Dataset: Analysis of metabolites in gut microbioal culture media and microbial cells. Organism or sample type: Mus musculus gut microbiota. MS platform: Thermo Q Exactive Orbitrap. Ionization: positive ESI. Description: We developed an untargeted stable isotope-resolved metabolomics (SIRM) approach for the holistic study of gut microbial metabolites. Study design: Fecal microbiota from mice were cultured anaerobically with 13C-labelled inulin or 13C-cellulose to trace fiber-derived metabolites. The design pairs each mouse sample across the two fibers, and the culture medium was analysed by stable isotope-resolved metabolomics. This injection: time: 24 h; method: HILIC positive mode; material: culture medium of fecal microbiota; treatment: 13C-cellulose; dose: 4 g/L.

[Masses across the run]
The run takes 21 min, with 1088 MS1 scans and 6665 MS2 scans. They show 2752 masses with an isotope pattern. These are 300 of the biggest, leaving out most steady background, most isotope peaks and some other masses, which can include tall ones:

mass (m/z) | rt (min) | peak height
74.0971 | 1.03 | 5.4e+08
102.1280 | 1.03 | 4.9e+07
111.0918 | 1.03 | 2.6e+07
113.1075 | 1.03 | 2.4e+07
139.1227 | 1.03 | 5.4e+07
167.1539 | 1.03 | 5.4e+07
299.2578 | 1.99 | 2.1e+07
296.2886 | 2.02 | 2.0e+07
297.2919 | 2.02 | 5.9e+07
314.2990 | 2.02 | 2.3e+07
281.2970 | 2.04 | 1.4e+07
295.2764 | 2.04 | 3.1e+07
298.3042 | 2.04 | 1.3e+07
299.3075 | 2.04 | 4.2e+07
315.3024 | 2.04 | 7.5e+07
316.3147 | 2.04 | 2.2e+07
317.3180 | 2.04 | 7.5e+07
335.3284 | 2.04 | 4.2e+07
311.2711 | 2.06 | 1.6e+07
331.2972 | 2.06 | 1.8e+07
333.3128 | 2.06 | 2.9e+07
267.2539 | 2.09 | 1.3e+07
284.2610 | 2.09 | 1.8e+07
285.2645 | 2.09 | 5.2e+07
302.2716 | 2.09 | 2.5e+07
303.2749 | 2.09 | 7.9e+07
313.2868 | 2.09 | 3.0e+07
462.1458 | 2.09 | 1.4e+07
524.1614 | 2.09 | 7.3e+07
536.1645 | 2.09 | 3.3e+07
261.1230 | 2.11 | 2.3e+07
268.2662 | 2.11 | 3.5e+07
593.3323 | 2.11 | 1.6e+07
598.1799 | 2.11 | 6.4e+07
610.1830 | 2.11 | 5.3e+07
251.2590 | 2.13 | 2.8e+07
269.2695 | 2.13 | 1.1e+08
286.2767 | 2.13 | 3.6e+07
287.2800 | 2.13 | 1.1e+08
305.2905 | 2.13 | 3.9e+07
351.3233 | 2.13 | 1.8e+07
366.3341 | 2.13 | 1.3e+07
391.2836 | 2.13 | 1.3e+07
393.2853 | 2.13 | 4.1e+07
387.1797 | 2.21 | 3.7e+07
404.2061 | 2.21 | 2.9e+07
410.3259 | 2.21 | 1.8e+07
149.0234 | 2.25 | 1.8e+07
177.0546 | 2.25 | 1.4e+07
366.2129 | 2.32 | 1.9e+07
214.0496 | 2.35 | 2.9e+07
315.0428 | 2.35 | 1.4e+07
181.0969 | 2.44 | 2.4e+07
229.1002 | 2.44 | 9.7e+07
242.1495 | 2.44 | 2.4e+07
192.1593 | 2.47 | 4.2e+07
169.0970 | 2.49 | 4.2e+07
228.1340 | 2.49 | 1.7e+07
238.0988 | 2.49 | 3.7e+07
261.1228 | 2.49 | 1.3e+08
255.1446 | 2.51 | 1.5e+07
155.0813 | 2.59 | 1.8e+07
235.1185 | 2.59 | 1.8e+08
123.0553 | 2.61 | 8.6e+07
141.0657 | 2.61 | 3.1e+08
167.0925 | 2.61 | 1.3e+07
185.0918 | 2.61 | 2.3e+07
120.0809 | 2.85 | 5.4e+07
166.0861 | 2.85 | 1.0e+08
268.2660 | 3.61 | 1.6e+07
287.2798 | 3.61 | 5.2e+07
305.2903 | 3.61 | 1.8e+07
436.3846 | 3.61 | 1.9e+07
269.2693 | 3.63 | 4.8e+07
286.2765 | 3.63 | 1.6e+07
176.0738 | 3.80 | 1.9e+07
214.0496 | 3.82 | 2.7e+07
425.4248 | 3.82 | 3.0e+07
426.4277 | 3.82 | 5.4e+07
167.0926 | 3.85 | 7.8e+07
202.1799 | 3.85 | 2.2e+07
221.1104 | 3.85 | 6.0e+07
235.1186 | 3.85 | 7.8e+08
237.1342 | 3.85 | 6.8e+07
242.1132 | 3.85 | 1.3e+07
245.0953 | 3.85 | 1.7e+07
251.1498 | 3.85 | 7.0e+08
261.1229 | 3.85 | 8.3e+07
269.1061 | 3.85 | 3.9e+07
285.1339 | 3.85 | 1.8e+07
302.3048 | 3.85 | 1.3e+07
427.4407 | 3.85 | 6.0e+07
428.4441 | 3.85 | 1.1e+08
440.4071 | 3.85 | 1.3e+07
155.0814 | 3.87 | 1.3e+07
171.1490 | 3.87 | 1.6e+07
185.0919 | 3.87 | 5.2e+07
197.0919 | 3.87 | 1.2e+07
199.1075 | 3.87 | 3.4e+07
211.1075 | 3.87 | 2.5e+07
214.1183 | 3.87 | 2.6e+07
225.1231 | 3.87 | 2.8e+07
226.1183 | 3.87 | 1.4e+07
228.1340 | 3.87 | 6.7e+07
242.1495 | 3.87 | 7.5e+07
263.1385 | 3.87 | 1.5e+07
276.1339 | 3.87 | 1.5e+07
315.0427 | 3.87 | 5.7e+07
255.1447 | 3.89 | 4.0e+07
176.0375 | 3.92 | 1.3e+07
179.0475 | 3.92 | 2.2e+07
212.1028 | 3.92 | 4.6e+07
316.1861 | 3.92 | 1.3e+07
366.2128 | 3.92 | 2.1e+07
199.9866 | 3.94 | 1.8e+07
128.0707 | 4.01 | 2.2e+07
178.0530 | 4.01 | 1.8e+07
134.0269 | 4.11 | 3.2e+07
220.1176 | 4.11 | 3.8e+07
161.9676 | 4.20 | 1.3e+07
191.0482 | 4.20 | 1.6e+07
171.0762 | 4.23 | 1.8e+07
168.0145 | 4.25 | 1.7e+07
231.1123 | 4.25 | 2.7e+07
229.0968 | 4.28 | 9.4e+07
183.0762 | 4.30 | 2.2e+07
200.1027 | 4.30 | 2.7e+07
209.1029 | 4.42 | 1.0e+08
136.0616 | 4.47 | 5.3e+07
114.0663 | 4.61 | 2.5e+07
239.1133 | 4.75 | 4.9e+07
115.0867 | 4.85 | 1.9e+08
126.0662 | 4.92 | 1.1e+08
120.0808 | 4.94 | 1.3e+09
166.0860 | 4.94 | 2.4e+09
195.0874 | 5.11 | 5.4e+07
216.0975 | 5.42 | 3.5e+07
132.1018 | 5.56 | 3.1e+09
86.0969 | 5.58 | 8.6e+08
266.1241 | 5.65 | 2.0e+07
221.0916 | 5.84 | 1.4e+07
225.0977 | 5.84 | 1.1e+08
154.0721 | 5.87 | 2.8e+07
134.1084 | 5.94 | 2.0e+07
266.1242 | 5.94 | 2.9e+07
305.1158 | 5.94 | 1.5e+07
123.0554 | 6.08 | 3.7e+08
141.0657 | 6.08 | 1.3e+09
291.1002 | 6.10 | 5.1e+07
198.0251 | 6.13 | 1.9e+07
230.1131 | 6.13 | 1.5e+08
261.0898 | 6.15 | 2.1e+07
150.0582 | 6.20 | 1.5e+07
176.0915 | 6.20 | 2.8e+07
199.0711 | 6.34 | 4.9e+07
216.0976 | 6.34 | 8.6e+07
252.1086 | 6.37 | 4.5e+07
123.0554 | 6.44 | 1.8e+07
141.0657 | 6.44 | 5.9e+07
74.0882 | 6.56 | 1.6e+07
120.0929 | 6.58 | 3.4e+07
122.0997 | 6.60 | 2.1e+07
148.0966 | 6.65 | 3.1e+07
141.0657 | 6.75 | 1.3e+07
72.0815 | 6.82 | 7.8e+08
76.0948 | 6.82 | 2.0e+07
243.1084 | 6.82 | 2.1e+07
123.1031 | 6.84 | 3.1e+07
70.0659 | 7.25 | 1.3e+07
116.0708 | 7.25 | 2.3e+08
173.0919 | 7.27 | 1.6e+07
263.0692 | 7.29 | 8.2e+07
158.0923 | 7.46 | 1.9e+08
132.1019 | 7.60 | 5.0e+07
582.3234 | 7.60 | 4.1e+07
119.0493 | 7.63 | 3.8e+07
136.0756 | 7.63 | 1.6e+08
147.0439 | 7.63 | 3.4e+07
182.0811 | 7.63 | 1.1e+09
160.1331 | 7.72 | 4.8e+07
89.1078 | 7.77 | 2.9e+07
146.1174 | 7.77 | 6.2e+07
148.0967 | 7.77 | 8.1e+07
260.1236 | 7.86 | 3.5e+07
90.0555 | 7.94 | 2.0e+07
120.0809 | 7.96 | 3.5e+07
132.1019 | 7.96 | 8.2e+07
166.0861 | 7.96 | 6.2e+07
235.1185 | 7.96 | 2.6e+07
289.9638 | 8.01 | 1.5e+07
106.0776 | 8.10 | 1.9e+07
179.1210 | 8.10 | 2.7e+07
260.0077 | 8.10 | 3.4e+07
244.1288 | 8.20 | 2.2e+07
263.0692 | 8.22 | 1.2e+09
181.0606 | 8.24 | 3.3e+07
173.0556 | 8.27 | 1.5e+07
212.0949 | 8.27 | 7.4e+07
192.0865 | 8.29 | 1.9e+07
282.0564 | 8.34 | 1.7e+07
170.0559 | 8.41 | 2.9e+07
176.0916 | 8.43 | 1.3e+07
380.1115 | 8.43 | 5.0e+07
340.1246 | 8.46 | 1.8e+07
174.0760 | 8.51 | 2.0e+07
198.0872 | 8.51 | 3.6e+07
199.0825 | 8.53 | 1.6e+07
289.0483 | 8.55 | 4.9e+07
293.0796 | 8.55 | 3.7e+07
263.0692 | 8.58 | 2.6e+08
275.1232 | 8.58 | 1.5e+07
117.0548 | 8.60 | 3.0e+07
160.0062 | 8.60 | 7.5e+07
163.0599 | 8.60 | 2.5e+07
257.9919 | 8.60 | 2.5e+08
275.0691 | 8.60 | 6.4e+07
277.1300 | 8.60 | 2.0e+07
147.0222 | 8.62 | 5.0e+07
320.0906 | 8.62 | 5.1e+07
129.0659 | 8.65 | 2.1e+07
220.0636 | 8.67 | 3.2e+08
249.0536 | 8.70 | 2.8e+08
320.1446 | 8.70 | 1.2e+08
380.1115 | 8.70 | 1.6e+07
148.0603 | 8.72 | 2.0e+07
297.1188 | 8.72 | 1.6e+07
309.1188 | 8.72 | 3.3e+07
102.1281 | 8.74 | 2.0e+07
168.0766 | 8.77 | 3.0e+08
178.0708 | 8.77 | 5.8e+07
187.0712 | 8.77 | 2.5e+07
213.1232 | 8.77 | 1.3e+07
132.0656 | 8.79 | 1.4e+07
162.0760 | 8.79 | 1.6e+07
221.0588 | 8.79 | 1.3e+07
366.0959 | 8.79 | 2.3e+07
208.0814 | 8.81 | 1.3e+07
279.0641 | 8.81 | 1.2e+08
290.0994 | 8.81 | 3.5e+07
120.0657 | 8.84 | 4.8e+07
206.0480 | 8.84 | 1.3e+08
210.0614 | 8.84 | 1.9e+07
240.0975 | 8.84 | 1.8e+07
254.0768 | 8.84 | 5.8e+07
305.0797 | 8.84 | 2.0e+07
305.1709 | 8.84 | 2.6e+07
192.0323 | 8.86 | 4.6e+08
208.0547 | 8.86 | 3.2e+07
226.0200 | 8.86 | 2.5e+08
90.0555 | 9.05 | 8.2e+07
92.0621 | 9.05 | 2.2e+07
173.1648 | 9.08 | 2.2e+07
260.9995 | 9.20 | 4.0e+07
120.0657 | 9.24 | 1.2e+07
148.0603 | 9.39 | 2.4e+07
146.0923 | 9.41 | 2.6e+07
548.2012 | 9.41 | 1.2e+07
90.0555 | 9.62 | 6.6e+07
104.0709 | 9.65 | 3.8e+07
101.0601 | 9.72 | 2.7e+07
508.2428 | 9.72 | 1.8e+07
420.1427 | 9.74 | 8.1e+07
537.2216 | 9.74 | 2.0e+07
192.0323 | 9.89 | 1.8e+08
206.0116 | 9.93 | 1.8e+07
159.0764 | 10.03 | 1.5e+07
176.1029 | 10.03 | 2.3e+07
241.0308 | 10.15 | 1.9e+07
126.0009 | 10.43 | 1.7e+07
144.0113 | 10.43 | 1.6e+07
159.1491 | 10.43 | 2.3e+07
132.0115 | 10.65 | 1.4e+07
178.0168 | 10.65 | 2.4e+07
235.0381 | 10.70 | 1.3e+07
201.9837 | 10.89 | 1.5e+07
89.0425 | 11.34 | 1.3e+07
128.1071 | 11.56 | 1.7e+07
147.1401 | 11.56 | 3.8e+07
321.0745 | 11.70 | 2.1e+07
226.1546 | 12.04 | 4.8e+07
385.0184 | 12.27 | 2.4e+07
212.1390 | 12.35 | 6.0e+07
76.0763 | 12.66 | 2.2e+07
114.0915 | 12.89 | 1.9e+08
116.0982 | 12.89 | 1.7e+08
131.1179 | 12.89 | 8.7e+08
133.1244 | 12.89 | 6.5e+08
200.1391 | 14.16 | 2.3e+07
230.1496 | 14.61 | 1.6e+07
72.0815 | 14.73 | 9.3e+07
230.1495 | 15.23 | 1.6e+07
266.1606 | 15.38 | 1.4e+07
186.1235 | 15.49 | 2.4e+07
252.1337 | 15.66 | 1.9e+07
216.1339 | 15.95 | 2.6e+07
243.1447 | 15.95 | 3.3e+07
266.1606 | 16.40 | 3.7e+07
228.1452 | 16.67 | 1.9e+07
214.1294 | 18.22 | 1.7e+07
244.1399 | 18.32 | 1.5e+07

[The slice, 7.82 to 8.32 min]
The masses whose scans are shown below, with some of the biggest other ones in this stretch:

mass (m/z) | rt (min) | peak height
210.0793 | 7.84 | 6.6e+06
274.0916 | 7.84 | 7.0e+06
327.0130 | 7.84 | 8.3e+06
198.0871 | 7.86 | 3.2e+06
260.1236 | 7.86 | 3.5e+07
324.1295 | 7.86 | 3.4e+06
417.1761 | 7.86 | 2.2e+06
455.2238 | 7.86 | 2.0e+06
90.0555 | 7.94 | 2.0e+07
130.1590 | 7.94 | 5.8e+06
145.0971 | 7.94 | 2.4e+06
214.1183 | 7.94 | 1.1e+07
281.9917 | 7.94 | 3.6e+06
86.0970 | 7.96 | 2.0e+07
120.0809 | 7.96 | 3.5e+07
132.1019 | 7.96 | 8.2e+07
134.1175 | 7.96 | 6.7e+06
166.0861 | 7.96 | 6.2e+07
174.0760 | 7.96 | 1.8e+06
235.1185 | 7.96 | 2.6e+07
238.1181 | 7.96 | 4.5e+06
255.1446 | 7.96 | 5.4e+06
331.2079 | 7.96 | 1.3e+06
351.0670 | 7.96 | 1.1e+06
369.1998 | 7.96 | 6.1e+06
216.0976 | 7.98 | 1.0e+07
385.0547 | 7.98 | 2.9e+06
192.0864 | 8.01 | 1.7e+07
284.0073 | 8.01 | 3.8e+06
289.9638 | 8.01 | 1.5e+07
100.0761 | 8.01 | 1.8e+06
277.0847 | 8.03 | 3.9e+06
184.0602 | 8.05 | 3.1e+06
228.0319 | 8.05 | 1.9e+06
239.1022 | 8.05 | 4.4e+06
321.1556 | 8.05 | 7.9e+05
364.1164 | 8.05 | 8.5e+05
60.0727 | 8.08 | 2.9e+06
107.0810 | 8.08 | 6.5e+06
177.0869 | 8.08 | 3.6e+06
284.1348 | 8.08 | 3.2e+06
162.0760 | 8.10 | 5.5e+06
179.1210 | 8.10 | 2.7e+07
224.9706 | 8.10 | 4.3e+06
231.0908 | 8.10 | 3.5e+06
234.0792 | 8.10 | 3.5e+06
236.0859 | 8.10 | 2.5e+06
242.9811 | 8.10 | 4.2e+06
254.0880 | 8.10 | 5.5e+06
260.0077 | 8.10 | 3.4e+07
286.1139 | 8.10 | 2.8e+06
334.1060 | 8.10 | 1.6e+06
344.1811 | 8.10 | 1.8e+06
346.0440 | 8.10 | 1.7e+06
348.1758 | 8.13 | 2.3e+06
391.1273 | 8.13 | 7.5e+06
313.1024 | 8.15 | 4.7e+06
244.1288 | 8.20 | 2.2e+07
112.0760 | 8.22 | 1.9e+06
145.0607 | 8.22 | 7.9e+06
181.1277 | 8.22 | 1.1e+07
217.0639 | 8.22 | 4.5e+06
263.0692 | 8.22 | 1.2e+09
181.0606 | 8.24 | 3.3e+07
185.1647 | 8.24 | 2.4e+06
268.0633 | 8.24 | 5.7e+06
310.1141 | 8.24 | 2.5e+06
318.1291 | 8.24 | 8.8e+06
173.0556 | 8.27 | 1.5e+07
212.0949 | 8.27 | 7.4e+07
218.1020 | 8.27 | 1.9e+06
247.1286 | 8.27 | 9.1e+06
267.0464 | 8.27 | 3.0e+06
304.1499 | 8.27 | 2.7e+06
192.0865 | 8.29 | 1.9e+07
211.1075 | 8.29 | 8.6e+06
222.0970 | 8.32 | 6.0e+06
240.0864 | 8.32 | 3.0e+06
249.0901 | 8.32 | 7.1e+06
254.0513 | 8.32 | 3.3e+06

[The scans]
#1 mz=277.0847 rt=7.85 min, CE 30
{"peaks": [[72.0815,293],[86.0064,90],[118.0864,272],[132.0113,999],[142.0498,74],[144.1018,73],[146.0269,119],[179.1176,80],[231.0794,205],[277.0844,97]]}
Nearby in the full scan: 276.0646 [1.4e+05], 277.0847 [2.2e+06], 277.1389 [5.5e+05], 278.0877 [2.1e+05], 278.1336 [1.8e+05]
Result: Likely formula C10H16N2O5S ([M+H]+, ion C10H17N2O5S+). Class: Carboxylic acids and derivatives. This scan alone may not settle the call.
Peak assignments: 72.0815: C4H10N+; 86.0064: C3H4NS+; 118.0864: C5H12NO2+; 132.0113: C4H6NO2S+; 142.0498: C6H8NO3+; 144.1018: C7H14NO2+; 146.0269: C5H8NO2S+; 179.1176: C10H15N2O+; 231.0794: C9H15N2O3S+; 277.0844: precursor

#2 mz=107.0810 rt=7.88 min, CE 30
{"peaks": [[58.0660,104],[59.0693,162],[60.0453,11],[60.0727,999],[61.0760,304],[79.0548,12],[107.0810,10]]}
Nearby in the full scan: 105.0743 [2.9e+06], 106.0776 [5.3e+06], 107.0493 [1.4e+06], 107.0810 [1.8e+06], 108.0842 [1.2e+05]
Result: Best ion formula, uncertain: C3H11N2O2+. This ion alone may not settle the call. Much of the strong signal is not assigned to this ion.

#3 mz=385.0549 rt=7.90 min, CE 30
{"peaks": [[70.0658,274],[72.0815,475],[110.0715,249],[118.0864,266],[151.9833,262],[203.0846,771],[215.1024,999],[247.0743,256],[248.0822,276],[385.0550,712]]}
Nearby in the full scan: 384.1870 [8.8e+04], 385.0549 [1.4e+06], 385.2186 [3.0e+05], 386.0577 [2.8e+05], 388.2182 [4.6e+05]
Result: Ranked ion formulas (unconfirmed): C11H17N2O11S+ 0.22. Fragments with one fitting formula: 118.0864 C5H12NO2+, 110.0715 C5H8N3+, 72.0815 C4H10N+, 70.0658 C4H8N+. Commonly read as 110.0715 (histidine immonium), 70.0658 (proline immonium), though other structures fit.

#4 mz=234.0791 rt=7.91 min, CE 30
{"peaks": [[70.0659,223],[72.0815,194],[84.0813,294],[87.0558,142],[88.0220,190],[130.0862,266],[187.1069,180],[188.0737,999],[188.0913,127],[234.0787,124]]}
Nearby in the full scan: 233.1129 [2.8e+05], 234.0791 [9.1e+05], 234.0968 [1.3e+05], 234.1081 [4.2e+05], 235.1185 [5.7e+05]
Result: Likely formula C9H15NO4S ([M+H]+, ion C9H16NO4S+).
Peak assignments: 70.0659: C4H8N+; 72.0815: C4H10N+; 84.0813: C5H10N+; 88.0220: C3H6NS+; 130.0862: C6H12NO2+; 188.0737: C8H14NO2S+; 188.0913: C8H14NO4+; 234.0787: precursor

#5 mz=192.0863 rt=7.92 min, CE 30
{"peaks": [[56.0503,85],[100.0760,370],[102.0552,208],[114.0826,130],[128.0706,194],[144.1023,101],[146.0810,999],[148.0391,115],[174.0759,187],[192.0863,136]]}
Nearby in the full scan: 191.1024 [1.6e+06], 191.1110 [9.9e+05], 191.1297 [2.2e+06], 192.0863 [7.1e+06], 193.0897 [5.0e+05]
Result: Likely formula C7H13NO5 ([M+H]+, ion C7H14NO5+). Class: Carboxylic acids and derivatives.
Candidates for C7H13NO5 [M+H]+, with the chance of each: CC(NC(C(=O)O)C(C)O)C(=O)O: 0.20; something else: 0.80
Peak assignments: 56.0503: C3H6N+; 100.0760: C5H10NO+; 102.0552: C4H8NO2+; 128.0706: C6H10NO2+; 146.0810: C6H12NO3+; 174.0759: C7H12NO4+; 192.0863: precursor

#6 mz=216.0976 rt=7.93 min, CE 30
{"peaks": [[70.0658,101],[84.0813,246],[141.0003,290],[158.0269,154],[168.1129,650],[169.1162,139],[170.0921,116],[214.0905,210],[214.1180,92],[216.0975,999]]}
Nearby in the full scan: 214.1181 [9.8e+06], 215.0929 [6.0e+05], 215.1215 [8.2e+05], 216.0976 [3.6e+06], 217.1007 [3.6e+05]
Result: Best ion formula, uncertain: C8H14N3O4+. This ion alone may not settle the call.

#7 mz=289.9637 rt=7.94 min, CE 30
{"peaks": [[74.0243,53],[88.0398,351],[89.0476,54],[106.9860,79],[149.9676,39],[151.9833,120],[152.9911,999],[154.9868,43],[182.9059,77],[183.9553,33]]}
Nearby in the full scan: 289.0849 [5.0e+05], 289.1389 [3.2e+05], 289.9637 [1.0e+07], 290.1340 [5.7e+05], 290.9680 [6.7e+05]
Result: Fragments with one fitting formula: 88.0398 C3H6NO2+, 74.0243 C2H4NO2+.

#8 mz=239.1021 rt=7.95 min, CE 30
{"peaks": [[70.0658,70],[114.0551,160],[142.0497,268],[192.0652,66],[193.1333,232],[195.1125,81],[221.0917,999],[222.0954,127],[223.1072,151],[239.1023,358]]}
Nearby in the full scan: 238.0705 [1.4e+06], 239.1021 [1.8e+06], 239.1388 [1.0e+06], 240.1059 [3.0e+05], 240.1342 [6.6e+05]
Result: Likely formula C11H14N2O4 ([M+H]+, ion C11H15N2O4+).
Peak assignments: 70.0658: C4H8N+; 114.0551: C5H8NO2+; 142.0497: C6H8NO3+; 192.0652: C10H10NO3+; 195.1125: C10H15N2O2+; 221.0917: C11H13N2O3+

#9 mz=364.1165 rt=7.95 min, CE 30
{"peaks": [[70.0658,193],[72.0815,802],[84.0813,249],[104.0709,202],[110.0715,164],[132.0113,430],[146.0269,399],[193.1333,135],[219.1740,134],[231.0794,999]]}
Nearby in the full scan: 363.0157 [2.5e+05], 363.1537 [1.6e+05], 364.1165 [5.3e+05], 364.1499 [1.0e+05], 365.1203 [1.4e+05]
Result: Ranked ion formulas (unconfirmed): C13H22N3O7S+ 0.40. Fragments with one fitting formula: 110.0715 C5H8N3+, 104.0709 C4H10NO2+, 84.0813 C5H10N+, 72.0815 C4H10N+, 70.0658 C4H8N+. Commonly read as 110.0715 (histidine immonium), 84.0813 (lysine or pipecolate immonium), 70.0658 (proline immonium), though other structures fit.

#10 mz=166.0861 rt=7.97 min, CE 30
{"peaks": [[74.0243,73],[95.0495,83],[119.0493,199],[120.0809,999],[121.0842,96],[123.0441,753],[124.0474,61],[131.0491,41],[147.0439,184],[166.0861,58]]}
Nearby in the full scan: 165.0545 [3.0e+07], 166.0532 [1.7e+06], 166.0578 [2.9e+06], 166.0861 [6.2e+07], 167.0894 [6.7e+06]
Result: Level 3: related to the [M+H]+ ion of Tyrosine, NC(Cc1ccc(O)cc1)C(=O)O, with -O (-15.9949 Da). Ion C9H12NO2+, neutral C9H11NO2. Most simply one oxygen fewer (a deoxy form), position undetermined. Treat the relationship as a lead only.
Peak assignments: 95.0495: C6H7O+; 119.0493: C8H7O+; 120.0809: C8H10N+; 123.0441: C7H7O2+; 131.0491: C9H7O+; 166.0861: precursor

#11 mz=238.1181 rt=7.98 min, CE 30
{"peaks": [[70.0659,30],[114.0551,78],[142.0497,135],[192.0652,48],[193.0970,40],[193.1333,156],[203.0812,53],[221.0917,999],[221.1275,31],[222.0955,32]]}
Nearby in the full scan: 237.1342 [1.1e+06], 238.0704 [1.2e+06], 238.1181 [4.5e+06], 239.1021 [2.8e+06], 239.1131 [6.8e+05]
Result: The ion is C11H16N3O3+.
Peak assignments: 114.0551: C5H8NO2+; 142.0497: C6H8NO3+; 192.0652: C10H10NO3+; 193.0970: C10H13N2O2+; 203.0812: C11H11N2O2+; 221.0917: C11H13N2O3+

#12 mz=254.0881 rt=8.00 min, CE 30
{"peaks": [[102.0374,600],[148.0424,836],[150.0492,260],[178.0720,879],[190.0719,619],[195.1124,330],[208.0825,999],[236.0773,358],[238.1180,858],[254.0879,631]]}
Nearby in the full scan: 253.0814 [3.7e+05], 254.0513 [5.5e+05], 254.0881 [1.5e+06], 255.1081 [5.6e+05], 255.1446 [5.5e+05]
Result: Precursor loses H2O to 236.0773, CH2O2 to 208.0825, CH2O2 + H2O to 190.0719.

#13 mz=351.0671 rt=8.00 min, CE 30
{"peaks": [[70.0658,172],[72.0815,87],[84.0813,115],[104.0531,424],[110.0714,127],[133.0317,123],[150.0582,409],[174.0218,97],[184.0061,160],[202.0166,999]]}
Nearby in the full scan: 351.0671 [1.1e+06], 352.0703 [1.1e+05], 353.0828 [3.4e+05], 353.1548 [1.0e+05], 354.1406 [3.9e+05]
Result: Ranked ion formulas (unconfirmed): C15H16ClN4O2S+ 0.22; C12H19N2O6S2+ 0.21. Fragments with one fitting formula: 110.0714 C5H8N3+, 84.0813 C5H10N+, 72.0815 C4H10N+, 70.0658 C4H8N+. Commonly read as 70.0658 (proline immonium), though other structures fit.

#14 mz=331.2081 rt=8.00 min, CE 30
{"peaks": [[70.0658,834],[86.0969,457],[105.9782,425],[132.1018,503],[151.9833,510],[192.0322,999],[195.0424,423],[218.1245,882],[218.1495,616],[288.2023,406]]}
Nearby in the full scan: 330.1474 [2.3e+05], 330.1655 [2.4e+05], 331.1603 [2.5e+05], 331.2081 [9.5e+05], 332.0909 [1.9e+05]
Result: Precursor loses HNCO to 288.2023. Fragments with one fitting formula: 86.0969 C5H12N+, 70.0658 C4H8N+. Commonly read as 86.0969 (leucine or isoleucine immonium), 70.0658 (proline immonium), though other structures fit.

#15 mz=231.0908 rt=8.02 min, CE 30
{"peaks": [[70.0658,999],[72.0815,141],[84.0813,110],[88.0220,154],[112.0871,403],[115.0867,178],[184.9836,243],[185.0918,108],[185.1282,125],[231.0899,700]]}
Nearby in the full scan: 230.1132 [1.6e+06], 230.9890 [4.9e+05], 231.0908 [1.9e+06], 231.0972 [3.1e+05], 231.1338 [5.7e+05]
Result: Ranked ion formulas (unconfirmed): C8H15N4O2S+ 0.09. Fragments with one fitting formula: 115.0867 C5H11N2O+, 112.0871 C5H10N3+, 84.0813 C5H10N+, 72.0815 C4H10N+, 70.0658 C4H8N+. Commonly read as 70.0658 (proline immonium), though other structures fit.

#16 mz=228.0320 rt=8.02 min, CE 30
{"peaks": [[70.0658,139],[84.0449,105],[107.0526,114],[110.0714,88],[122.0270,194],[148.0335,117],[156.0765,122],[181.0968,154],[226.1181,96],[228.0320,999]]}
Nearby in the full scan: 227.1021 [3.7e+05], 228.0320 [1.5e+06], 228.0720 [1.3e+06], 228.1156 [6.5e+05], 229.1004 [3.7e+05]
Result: Fragments with one fitting formula: 84.0449 C4H6NO+, 70.0658 C4H8N+. Commonly read as 84.0449 (glutamate or glutamine fragment), 70.0658 (proline immonium), though other structures fit. The spectrum may be mixed.

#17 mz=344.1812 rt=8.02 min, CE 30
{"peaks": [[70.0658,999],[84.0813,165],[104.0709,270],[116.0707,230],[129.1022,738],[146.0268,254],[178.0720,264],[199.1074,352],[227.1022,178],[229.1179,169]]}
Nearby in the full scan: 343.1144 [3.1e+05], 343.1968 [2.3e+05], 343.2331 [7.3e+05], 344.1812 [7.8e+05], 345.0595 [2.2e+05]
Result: Likely formula C15H25N3O6 ([M+H]+, ion C15H26N3O6+).
Peak assignments: 70.0658: C4H8N+; 84.0813: C5H10N+; 104.0709: C4H10NO2+; 116.0707: C5H10NO2+; 129.1022: C6H13N2O+; 178.0720: C6H12NO5+; 199.1074: C9H15N2O3+; 227.1022: C10H15N2O4+; 229.1179: C10H17N2O4+

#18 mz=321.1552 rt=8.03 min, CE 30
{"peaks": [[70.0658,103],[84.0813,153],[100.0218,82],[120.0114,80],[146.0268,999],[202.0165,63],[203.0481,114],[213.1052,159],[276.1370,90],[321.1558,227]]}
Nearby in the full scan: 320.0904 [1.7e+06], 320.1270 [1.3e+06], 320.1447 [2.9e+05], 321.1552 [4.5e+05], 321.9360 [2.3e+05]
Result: Fragments with one fitting formula: 84.0813 C5H10N+, 70.0658 C4H8N+. Commonly read as 84.0813 (lysine or pipecolate immonium), though other structures fit. The spectrum may be mixed.

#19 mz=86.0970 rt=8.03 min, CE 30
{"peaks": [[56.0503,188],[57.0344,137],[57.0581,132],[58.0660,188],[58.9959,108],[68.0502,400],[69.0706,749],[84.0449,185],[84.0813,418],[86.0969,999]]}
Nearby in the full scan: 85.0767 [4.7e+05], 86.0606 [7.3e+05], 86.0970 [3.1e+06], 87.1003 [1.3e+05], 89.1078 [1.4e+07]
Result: Likely formula C5H11N ([M+H]+, ion C5H12N+).

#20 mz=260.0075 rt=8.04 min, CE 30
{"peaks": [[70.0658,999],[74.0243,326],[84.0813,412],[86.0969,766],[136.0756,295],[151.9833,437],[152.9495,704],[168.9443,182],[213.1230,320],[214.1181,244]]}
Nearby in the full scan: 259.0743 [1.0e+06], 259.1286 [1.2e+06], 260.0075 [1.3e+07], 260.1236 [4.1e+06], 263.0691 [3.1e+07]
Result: Precursor loses C3H9NO2 to 168.9443. Fragments with one fitting formula: 74.0243 C2H4NO2+.

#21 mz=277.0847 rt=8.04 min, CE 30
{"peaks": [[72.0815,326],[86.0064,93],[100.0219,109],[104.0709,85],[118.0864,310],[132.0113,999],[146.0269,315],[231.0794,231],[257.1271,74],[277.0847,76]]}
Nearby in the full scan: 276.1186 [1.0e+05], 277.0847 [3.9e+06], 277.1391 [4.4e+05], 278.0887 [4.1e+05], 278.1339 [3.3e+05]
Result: Likely formula C10H16N2O5S ([M+H]+, ion C10H17N2O5S+). Class: Carboxylic acids and derivatives.
Peak assignments: 72.0815: C4H10N+; 86.0064: C3H4NS+; 100.0219: C4H6NS+; 104.0709: C4H10NO2+; 118.0864: C5H12NO2+; 132.0113: C4H6NO2S+; 146.0269: C5H8NO2S+; 231.0794: C9H15N2O3S+; 277.0847: precursor

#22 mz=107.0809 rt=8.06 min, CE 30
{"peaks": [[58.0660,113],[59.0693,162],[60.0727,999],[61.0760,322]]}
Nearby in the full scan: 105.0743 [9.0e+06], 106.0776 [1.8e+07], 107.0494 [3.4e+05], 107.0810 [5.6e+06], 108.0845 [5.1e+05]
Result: Best ion formula, uncertain: C3H11N2O2+. This ion alone may not settle the call. Much of the strong signal is not assigned to this ion.

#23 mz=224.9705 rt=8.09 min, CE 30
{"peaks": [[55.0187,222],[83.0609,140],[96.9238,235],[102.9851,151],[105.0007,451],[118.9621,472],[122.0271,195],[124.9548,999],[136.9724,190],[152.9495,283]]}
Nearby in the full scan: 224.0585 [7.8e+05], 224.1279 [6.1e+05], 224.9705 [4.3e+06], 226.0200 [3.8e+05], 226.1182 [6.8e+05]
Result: Best ion formula, uncertain: C6H9O3S3+.
Peak assignments: 55.0187: C3H3O+; 102.9851: C3H3O2S+; 105.0007: C3H5O2S+; 118.9621: C3H3OS2+; 124.9548: C2H5S3+; 136.9724: C3H5O2S2+; 152.9495: C3H5OS3+

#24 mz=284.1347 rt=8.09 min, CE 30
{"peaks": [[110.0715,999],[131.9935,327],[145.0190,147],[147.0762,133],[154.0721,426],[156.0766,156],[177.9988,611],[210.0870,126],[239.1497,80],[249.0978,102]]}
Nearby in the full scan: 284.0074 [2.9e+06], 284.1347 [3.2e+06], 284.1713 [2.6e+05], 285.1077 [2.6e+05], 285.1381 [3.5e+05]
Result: Likely formula C11H17N5O4 ([M+H]+, ion C11H18N5O4+). Class: Carboxylic acids and derivatives.
Candidates for C11H17N5O4 [M+H]+, with the chance of each: Histidylglutamine, NC(=O)CCC(NC(=O)C(N)Cc1c[nH]cn1)C(=O)O: 0.10; something else: 0.90
Peak assignments: 110.0715: C5H8N3+; 147.0762: C5H11N2O3+; 154.0721: C5H8N5O+; 156.0766: C6H10N3O2+; 210.0870: C9H12N3O3+; 249.0978: C11H13N4O3+

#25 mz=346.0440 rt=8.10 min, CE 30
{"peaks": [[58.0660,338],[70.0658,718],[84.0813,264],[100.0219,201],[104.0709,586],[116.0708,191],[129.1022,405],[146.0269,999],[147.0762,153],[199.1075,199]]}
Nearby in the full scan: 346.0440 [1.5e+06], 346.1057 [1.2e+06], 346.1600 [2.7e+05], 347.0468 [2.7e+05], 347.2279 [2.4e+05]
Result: Fragments with one fitting formula: 129.1022 C6H13N2O+, 116.0708 C5H10NO2+, 104.0709 C4H10NO2+, 84.0813 C5H10N+, 70.0658 C4H8N+. Commonly read as 84.0813 (lysine or pipecolate immonium), 70.0658 (proline immonium), though other structures fit. The spectrum may be mixed.

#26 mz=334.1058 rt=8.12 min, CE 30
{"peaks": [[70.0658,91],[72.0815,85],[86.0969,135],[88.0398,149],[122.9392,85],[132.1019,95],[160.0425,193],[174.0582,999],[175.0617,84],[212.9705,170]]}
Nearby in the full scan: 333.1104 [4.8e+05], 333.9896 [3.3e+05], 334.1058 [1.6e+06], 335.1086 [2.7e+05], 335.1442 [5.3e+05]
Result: Ranked ion formulas (unconfirmed): C12H20N3O6S+ 0.48. Fragments with one fitting formula: 132.1019 C6H14NO2+, 88.0398 C3H6NO2+, 86.0969 C5H12N+, 72.0815 C4H10N+, 70.0658 C4H8N+.

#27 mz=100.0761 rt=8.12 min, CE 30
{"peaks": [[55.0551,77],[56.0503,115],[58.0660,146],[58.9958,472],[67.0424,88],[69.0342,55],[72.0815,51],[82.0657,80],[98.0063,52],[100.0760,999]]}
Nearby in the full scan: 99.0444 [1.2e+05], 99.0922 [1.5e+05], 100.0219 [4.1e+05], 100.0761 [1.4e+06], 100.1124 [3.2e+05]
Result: Likely formula C5H9NO ([M+H]+, ion C5H10NO+).
Candidates for C5H11NO2 [M+H-H2O]+, with the chance of each: 5-aminopentanoate, NCCCCC(=O)O: 0.11; something else: 0.89
Peak assignments: 55.0551: C4H7+; 56.0503: C3H6N+; 58.0660: C3H8N+; 69.0342: C4H5O+; 72.0815: C4H10N+; 82.0657: C5H8N+; 100.0760: precursor

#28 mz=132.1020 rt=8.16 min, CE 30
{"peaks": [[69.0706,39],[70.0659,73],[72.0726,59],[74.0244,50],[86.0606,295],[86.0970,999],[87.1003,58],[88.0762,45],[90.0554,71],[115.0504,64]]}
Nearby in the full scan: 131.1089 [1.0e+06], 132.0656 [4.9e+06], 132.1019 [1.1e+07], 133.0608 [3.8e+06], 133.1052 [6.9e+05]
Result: Likely formula C6H13NO2 ([M+H]+, ion C6H14NO2+). Class: Carboxylic acids and derivatives.
Candidates for C6H13NO2 [M+H]+, with the chance of each: Leucine, CC(C)CC(N)C(=O)O: 0.26; Isoleucine, CCC(C)C(N)C(=O)O: 0.06; something else: 0.68
Peak assignments: 70.0659: C4H8N+; 74.0244: C2H4NO2+; 86.0606: C4H8NO+; 86.0970: C5H12N+; 88.0762: C4H10NO+; 90.0554: C3H8NO2+

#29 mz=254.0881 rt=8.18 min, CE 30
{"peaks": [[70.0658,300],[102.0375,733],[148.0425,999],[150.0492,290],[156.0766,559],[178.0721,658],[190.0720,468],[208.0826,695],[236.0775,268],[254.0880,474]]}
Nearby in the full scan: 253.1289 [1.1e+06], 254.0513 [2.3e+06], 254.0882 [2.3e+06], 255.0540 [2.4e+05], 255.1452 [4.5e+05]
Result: Precursor loses CH2O2 to 208.0826, CH2O2 + H2O to 190.0720. Fragments with one fitting formula: 156.0766 C6H10N3O2+. The spectrum may be mixed.

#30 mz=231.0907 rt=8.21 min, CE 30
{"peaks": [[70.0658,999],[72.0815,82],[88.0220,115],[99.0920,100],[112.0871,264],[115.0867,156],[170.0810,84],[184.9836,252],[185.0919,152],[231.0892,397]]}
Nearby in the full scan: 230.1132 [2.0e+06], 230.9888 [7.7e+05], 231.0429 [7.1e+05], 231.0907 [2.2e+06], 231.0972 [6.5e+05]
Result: Fragments with one fitting formula: 115.0867 C5H11N2O+, 112.0871 C5H10N3+, 99.0920 C5H11N2+, 72.0815 C4H10N+, 70.0658 C4H8N+. Commonly read as 70.0658 (proline immonium), though other structures fit. The spectrum may be mixed.

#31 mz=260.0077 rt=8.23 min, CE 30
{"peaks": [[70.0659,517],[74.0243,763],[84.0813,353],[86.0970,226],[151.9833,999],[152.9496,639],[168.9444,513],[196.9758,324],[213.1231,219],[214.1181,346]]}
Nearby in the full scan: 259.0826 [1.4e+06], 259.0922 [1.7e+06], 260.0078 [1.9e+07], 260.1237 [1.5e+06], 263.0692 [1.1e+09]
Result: Precursor loses C3H9NO2 to 168.9444. Fragments with one fitting formula: 74.0243 C2H4NO2+.

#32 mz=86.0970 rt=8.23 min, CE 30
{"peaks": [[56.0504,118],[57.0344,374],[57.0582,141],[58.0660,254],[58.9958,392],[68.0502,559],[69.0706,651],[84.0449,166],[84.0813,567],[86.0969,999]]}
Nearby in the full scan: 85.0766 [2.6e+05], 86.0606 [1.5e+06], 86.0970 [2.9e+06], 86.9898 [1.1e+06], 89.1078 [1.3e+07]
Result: Likely formula C5H11N ([M+H]+, ion C5H12N+).

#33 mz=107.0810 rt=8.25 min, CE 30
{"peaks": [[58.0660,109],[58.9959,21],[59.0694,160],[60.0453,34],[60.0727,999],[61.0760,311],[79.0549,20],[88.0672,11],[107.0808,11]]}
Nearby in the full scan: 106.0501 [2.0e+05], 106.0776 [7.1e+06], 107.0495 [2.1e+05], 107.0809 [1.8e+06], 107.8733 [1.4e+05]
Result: Best ion formula, uncertain: C3H11N2O2+. This ion alone may not settle the call. Much of the strong signal is not assigned to this ion.

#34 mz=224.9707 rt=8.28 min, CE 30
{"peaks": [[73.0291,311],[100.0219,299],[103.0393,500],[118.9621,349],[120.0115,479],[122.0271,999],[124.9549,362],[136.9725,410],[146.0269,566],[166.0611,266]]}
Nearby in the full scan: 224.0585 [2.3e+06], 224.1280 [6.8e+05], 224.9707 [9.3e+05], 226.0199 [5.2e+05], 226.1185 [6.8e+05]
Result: Fragments with one fitting formula: 73.0291 C3H5O2+.

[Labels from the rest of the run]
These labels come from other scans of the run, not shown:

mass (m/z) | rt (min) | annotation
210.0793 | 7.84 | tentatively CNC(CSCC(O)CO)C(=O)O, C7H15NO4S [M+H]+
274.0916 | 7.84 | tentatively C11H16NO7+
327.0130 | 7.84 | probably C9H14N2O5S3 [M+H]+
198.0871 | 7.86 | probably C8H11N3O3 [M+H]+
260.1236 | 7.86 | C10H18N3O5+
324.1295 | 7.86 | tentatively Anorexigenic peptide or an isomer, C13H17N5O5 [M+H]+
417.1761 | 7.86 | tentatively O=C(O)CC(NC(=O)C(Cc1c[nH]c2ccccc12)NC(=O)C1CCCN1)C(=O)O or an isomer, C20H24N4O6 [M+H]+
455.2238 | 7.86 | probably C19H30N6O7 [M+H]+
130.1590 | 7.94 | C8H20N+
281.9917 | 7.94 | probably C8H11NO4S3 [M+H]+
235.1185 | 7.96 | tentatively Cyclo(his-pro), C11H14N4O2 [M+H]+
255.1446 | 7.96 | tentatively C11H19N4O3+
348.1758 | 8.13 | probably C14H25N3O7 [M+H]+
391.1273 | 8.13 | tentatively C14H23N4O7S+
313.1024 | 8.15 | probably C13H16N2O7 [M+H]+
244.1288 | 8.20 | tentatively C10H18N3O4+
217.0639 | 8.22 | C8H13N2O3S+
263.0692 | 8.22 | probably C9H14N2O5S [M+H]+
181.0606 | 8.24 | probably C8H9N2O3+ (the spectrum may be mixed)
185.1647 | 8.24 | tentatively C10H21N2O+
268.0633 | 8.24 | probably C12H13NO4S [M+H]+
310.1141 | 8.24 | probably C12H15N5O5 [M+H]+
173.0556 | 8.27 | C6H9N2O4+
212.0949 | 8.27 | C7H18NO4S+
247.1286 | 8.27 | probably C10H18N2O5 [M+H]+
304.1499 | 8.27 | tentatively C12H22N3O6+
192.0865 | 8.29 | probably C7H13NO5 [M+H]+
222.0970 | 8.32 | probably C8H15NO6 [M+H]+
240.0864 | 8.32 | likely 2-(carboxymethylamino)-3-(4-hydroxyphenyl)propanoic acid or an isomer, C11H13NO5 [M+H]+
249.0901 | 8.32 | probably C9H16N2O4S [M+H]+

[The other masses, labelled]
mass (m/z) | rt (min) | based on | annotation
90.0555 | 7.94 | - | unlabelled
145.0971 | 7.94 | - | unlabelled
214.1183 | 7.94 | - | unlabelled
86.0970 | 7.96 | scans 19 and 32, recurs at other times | probably C5H11N [M+H]+ (perhaps background, or a peak's tail)
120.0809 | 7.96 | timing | probably an in-source fragment of the molecule that gives 166.0861 (C9H11NO2)
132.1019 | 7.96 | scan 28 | probably C6H13NO2 [M+H]+
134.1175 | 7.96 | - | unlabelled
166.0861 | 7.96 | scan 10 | probably C9H11NO2 [M+H]+
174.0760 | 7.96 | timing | probably [M+H-H2O]+ of the molecule that gives 192.0864 (C7H13NO5)
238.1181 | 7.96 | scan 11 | C11H16N3O3+
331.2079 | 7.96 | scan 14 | unlabelled
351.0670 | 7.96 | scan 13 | unlabelled
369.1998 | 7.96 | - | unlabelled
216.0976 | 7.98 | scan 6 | tentatively C8H14N3O4+
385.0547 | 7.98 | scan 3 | unlabelled
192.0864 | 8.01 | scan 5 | probably C7H13NO5 [M+H]+
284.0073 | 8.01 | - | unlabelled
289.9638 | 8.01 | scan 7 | unlabelled
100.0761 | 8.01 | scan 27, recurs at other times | probably C5H9NO [M+H]+ (perhaps background, or a peak's tail)
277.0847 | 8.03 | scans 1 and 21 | probably C10H16N2O5S [M+H]+
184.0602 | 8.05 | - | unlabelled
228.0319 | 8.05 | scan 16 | unlabelled
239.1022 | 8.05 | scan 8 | probably C11H14N2O4 [M+H]+
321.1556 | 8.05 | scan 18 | unlabelled
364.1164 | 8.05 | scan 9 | unlabelled
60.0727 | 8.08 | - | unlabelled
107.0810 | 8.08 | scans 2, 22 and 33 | tentatively C3H11N2O2+ (the spectrum may be mixed)
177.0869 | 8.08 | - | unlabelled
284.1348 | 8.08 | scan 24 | probably C11H17N5O4 [M+H]+
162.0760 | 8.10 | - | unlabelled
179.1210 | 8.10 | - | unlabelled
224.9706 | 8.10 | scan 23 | tentatively C6H9O3S3+
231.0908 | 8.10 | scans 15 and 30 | unlabelled
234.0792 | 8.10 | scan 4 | probably C9H15NO4S [M+H]+
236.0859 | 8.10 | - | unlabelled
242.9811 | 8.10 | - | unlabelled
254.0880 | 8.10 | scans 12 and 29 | unlabelled
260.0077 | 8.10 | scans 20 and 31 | unlabelled
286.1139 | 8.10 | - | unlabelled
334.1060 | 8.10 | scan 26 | unlabelled
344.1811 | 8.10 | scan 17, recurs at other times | probably C15H25N3O6 [M+H]+ (perhaps background, or a peak's tail)
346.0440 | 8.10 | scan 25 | unlabelled
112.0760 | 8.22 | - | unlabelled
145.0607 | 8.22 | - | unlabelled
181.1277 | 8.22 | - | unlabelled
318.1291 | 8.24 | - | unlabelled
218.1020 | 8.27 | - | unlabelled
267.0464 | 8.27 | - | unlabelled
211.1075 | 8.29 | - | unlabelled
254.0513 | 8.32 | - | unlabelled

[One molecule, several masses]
- At 7.96 min, 2 masses probably come from one molecule, C9H11NO2: 166.0861 [M+H]+ and 120.0809 fragment.
- At 8.01 min, 2 masses probably come from one molecule, C7H13NO5: 192.0864 [M+H]+ and 174.0760 [M+H-H2O]+.